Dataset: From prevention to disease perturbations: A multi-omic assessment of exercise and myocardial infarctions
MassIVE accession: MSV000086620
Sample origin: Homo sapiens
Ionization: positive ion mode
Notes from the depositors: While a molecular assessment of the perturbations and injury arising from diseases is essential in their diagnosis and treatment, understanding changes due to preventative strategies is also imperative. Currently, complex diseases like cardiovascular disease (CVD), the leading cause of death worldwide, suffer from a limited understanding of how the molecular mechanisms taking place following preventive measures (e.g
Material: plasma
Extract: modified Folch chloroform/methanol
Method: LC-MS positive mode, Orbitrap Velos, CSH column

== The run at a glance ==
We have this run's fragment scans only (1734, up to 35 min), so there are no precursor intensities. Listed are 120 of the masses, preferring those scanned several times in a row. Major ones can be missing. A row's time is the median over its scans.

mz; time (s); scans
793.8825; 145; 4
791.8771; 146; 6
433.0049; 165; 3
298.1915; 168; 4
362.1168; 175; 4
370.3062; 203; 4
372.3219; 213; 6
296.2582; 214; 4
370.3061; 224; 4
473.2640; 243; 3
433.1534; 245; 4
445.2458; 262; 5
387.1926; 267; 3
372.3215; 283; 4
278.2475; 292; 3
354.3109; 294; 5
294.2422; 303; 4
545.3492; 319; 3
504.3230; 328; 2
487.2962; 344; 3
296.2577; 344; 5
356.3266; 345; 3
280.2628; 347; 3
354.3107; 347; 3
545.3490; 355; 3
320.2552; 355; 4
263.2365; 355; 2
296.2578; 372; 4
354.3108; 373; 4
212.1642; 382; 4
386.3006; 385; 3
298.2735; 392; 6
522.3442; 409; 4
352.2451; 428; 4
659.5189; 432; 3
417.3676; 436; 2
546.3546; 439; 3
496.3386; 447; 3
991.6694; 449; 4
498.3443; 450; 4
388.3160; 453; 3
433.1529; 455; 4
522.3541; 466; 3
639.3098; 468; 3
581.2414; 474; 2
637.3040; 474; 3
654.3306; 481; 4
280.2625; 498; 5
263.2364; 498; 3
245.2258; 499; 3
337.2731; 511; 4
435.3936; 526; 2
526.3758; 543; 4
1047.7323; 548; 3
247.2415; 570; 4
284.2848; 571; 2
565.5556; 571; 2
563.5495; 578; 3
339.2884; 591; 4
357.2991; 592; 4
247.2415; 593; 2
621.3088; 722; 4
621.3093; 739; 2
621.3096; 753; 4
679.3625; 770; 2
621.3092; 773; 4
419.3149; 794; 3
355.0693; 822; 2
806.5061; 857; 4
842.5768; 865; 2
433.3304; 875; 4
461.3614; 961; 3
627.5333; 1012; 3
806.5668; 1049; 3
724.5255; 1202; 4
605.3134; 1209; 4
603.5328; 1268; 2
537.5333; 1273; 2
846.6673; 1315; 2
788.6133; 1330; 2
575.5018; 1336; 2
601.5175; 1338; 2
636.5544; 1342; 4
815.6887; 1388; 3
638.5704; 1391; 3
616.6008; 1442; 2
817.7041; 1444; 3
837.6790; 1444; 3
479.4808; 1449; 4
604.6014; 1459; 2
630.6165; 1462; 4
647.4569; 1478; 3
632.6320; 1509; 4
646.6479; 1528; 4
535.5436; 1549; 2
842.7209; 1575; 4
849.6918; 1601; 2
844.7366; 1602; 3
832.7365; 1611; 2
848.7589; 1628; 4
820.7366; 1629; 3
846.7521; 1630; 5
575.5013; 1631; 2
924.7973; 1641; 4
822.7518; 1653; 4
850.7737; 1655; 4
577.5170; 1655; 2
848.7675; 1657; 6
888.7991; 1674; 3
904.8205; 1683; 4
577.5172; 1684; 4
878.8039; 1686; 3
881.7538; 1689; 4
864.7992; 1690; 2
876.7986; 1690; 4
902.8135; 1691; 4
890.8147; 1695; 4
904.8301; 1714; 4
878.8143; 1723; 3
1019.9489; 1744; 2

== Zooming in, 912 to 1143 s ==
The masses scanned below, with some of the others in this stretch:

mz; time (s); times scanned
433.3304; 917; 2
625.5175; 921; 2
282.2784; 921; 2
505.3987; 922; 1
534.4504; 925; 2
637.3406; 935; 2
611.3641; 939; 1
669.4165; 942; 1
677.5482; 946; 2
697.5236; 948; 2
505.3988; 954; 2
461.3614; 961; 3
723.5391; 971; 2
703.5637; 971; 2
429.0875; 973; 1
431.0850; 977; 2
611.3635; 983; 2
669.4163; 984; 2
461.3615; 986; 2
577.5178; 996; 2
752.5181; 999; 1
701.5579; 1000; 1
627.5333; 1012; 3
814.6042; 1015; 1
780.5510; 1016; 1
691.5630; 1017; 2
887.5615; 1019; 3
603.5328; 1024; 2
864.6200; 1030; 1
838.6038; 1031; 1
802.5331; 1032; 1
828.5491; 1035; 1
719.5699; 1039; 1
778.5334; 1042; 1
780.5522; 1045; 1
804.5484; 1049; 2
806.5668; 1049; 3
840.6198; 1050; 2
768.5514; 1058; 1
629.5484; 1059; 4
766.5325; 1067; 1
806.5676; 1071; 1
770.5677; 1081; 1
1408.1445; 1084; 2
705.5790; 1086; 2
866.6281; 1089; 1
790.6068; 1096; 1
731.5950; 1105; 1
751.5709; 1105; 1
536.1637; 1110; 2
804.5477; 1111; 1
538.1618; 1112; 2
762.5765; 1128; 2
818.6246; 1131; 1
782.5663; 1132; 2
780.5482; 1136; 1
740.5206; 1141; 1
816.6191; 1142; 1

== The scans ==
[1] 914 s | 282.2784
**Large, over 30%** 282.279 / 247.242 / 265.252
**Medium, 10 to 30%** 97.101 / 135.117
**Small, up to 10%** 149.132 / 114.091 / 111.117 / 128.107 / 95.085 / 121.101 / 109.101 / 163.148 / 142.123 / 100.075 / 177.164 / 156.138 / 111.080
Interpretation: Tentatively the lipid FA 18:1 amide (C18H35NO, [M+H]+). (p = 0.61).
Annotated peaks: 95.085 C7H11+ | 97.101 C7H13+ | 100.075 C5H10NO+ | 109.101 C8H13+ | 111.080 C7H11O+ | 111.117 C8H15+ | 114.091 C6H12NO+ | 121.101 C9H13+ | 128.107 C7H14NO+ | 135.117 C10H15+ | 142.123 C8H16NO+ | 149.132 C11H17+ | 156.138 C9H18NO+ | 247.242 C18H31+ (loss of H2O + NH3) | 265.252 C18H33O+ (loss of NH3) | 282.279 C18H36NO+ precursor

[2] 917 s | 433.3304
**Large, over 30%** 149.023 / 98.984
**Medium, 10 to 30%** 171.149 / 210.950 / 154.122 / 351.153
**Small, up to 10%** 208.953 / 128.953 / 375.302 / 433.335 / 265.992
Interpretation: Tentative composition C27H45O4+. Much of the strong signal is not assigned to this ion.

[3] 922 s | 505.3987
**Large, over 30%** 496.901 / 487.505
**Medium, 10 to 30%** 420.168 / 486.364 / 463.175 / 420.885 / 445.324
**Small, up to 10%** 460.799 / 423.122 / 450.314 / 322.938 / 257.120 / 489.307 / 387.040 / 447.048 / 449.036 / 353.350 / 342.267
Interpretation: Reads as siloxane background ion. A better scan would help confirm this. (p = 0.93)

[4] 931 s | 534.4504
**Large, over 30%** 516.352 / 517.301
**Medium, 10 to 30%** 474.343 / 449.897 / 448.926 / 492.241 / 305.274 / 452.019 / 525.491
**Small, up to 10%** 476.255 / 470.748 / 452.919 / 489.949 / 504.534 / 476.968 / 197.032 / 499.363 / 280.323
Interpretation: Tentative composition C33H60NO4+. A better scan would help confirm this. Much of the strong signal is not assigned to this ion.

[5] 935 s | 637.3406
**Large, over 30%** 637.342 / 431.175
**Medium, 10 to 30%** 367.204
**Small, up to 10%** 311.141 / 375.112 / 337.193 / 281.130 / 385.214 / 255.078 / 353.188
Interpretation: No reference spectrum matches. Tentative formulas, best first: C34H55O7P2+, score 0.58. The first would be C34H54O7P2 as [M+H]+. Assuming C34H55O7P2+: peaks explained: 431.175 C20H33O6P2+, 375.112 C16H25O6P2+, 367.204 C20H32O4P+, 353.188 C19H30O4P+, 337.193 C19H30O3P+, 311.141 C16H24O4P+, 281.130 C15H22O3P+, 255.078 C12H16O4P+.

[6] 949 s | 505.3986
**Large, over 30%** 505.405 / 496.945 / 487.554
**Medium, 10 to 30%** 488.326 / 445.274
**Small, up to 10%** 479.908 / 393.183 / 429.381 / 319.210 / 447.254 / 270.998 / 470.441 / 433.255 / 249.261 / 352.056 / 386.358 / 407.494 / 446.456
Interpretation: Reads as siloxane background ion. A better scan would help confirm this. (p = 0.93)

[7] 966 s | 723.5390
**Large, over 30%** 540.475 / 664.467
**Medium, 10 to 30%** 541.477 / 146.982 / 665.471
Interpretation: C39H77N2NaO6P+; most likely C39H77N2O6P as [M+Na]+. No structure assigned. (p = 0.99). Likely class: Sphingolipids.
Annotated peaks: 146.982 C2H5NaO4P+ | 540.475 C34H63NNaO2+ | 664.467 C36H68NNaO6P+ (loss of C3H9N)

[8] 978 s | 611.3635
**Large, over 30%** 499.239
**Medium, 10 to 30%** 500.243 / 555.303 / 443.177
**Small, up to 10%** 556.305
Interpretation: Tentative composition C40H52O3P+. (p = 0.66). Likely class: Benzene and substituted derivatives.
Annotated peaks: 443.177 C28H28O3P+ | 499.239 C32H36O3P+ | 555.303 C36H44O3P+ (loss of C4H8)
Chance of each structure for C40H51O3P [M+H]+: CC(C)(C)c1ccc(OP(Oc2ccc(-c3ccccc3)cc2)Oc2ccc(C(C)(C)C)cc2C(C)(C)C)c(C(C)(C)C)c1 (in silico) 10% | none of these 90%

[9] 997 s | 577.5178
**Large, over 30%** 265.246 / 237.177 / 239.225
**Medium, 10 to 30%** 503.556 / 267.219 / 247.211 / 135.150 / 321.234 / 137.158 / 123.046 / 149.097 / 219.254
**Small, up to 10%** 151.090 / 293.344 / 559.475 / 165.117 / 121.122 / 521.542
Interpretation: Tentative composition C37H69O4+. A better scan would help confirm this.

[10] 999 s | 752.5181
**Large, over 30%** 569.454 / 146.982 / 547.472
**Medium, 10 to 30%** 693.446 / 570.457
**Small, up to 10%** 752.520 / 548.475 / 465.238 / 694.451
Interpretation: C40H76NNaO8P+; most likely C40H76NO8P as [M+Na]+. No structure assigned. (p = 0.99). Likely class: Glycerophospholipids.
Annotated peaks: 146.982 C2H5NaO4P+ | 465.238 C23H39NaO6P+ | 547.472 C35H63O4+ | 693.446 C37H67NaO8P+ (loss of C3H9N) | 752.520 C40H76NNaO8P+ precursor

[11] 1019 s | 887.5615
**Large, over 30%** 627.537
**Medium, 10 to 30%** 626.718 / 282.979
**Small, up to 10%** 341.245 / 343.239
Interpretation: Probably PI 38:4, C47H83O13P, as [M+H]+. (p = 0.77).
Annotated peaks: 341.245 C16H38O5P+ | 343.239 C19H36O3P+ | 627.537 C41H71O4+

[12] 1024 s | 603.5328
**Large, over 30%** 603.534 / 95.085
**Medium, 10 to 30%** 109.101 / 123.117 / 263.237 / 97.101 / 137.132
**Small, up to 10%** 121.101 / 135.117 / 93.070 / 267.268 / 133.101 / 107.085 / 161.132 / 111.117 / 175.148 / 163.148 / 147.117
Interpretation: C39H71O4+; most likely C39H72O5 as [M+H-H2O]+. No structure assigned. (p = 0.92). Likely class: Glycerolipids.
Annotated peaks: 93.070 C7H9+ | 95.085 C7H11+ | 97.101 C7H13+ | 107.085 C8H11+ | 109.101 C8H13+ | 111.117 C8H15+ | 121.101 C9H13+ | 123.117 C9H15+ | 133.101 C10H13+ | 135.117 C10H15+ | 137.132 C10H17+ | 147.117 C11H15+ | 161.132 C12H17+ | 163.148 C12H19+ | 175.148 C13H19+ | 263.237 C18H31O+ | 267.268 C18H35O+ | 603.534 C39H71O4+ precursor

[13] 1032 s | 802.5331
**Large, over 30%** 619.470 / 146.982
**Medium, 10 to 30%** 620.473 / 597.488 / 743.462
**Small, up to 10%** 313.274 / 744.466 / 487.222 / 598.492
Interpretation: C44H78NNaO8P+; most likely C44H78NO8P as [M+Na]+. No structure assigned. (p = 0.98).
Annotated peaks: 146.982 C2H5NaO4P+ | 313.274 C19H37O3+ | 487.222 C25H37NaO6P+ | 743.462 C41H69NaO8P+ (loss of C3H9N)

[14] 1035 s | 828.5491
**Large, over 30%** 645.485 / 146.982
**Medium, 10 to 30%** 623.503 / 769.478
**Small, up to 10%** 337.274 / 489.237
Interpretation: C46H80NNaO8P+; most likely C46H80NO8P as [M+Na]+. No structure assigned. (p = 0.99). Likely class: Glycerophospholipids.
Annotated peaks: 146.982 C2H5NaO4P+ | 337.274 C21H37O3+ | 489.237 C25H39NaO6P+ | 769.478 C43H71NaO8P+ (loss of C3H9N)

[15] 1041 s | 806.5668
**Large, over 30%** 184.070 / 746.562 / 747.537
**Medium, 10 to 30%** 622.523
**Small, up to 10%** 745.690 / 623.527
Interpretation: Tentative composition C46H81NO8P+.

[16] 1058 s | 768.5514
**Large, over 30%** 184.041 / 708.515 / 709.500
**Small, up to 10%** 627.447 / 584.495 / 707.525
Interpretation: Tentative composition C43H79NO8P+. A better scan would help confirm this.

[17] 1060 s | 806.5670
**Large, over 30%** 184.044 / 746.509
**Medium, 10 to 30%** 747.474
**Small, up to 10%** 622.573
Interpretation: Tentative composition C46H81NO8P+.

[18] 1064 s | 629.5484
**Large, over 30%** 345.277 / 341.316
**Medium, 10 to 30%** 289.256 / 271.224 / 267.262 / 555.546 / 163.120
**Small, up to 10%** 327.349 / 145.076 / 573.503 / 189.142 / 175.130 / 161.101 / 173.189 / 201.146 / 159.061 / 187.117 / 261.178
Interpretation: Tentative composition C41H73O4+.

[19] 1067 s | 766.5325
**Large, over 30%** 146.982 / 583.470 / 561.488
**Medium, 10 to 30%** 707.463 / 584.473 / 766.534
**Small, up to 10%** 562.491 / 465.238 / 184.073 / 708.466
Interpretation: C41H78NNaO8P+; most likely C41H78NO8P as [M+Na]+. No structure assigned. (p = 0.99).
Annotated peaks: 146.982 C2H5NaO4P+ | 465.238 C23H39NaO6P+ | 561.488 C36H65O4+ | 707.463 C38H69NaO8P+ (loss of C3H9N) | 766.534 C41H78NNaO8P+ precursor

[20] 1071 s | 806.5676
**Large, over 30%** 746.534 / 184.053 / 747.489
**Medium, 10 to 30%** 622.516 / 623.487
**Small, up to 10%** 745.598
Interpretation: Tentative composition C46H81NO8P+.

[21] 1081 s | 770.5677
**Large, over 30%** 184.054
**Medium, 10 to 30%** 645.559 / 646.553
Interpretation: Composition C43H81NO8P+; not identified further. A better scan would help confirm this. Much of the strong signal is not assigned to this ion.

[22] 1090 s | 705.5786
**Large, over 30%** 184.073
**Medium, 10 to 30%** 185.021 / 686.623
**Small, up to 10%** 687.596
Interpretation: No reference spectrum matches. Tentative formulas, best first: C40H82O7P+, score 0.12.

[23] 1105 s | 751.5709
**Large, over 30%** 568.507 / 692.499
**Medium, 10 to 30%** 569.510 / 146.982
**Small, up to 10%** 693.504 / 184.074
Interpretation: C41H81N2NaO6P+; most likely C41H81N2O6P as [M+Na]+. No structure assigned. (p = 0.95). Likely class: Sphingolipids.
Annotated peaks: 146.982 C2H5NaO4P+ | 692.499 C38H72NNaO6P+ (loss of C3H9N)

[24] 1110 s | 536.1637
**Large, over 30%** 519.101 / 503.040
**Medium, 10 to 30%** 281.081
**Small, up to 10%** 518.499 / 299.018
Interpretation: Reads as siloxane background ion. A better scan would help confirm this. (p = 0.93)

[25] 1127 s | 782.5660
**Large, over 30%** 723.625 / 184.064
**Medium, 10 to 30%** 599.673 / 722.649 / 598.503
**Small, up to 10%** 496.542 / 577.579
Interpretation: Tentative composition C44H81NO8P+. Much of the strong signal is not assigned to this ion.

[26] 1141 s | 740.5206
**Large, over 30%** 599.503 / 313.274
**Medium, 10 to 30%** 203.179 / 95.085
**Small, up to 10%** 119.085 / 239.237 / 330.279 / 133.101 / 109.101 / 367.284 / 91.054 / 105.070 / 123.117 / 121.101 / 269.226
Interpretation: Lipid: PE 36:4 (C41H74NO8P, [M+H]+). Only the total of carbons and double bonds is known.
Annotated peaks: 91.054 C7H7+ | 95.085 C7H11+ | 105.070 C8H9+ | 109.101 C8H13+ | 119.085 C9H11+ | 121.101 C9H13+ | 123.117 C9H15+ | 133.101 C10H13+ | 203.179 C15H23+ | 239.237 C16H31O+ | 269.226 C20H29+ | 313.274 C19H37O3+ | 330.279 C22H36NO+ | 367.284 C22H39O4+ | 599.503 C39H67O4+

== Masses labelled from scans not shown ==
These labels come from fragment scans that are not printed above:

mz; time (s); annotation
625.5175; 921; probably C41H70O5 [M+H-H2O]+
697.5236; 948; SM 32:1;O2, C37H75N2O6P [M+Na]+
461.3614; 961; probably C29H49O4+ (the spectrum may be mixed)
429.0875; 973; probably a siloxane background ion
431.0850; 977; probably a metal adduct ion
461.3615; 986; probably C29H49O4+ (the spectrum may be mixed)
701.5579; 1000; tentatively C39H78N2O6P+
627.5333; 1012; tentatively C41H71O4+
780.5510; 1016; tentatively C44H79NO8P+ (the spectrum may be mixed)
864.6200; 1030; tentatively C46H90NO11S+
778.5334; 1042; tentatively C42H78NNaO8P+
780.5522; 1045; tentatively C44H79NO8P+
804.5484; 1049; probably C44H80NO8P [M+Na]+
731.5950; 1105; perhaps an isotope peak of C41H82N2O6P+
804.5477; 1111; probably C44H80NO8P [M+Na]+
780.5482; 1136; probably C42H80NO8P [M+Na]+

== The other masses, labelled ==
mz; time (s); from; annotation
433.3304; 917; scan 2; tentatively C27H45O4+ (the spectrum may be mixed)
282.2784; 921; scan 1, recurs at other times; tentatively FA 18:1 amide, C18H35NO [M+H]+, usually a lab contaminant (perhaps background, or a peak's tail)
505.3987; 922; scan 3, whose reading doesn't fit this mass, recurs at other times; unassigned (perhaps background, or a peak's tail)
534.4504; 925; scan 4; tentatively C33H60NO4+ (the spectrum may be mixed)
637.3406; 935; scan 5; unassigned
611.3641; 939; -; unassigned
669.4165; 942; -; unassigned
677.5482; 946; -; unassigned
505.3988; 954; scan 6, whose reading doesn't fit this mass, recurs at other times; unassigned (perhaps background, or a peak's tail)
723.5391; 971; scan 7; probably C39H77N2O6P [M+Na]+
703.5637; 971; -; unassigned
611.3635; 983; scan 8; tentatively C40H52O3P+
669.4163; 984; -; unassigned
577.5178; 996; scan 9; tentatively C37H69O4+
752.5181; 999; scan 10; probably C40H76NO8P [M+Na]+
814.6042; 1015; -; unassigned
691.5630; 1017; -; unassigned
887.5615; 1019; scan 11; likely PI 38:4, C47H83O13P [M+H]+
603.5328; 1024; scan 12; probably C39H72O5 [M+H-H2O]+
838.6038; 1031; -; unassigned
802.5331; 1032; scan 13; probably C44H78NO8P [M+Na]+
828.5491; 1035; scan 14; probably C46H80NO8P [M+Na]+
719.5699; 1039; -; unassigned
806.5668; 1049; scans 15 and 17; tentatively C46H81NO8P+
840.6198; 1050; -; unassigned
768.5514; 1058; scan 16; tentatively C43H79NO8P+
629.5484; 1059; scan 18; tentatively C41H73O4+
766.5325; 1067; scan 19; probably C41H78NO8P [M+Na]+
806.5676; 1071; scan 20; tentatively C46H81NO8P+
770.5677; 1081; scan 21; probably C43H81NO8P+ (the spectrum may be mixed)
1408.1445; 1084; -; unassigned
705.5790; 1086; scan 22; unassigned
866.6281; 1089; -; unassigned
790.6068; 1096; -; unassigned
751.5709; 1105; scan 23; probably C41H81N2O6P [M+Na]+
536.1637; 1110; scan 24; probably a siloxane background ion
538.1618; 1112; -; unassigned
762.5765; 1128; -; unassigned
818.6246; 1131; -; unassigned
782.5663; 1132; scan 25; tentatively C44H81NO8P+ (the spectrum may be mixed)
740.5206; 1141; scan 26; PE 36:4, C41H74NO8P [M+H]+
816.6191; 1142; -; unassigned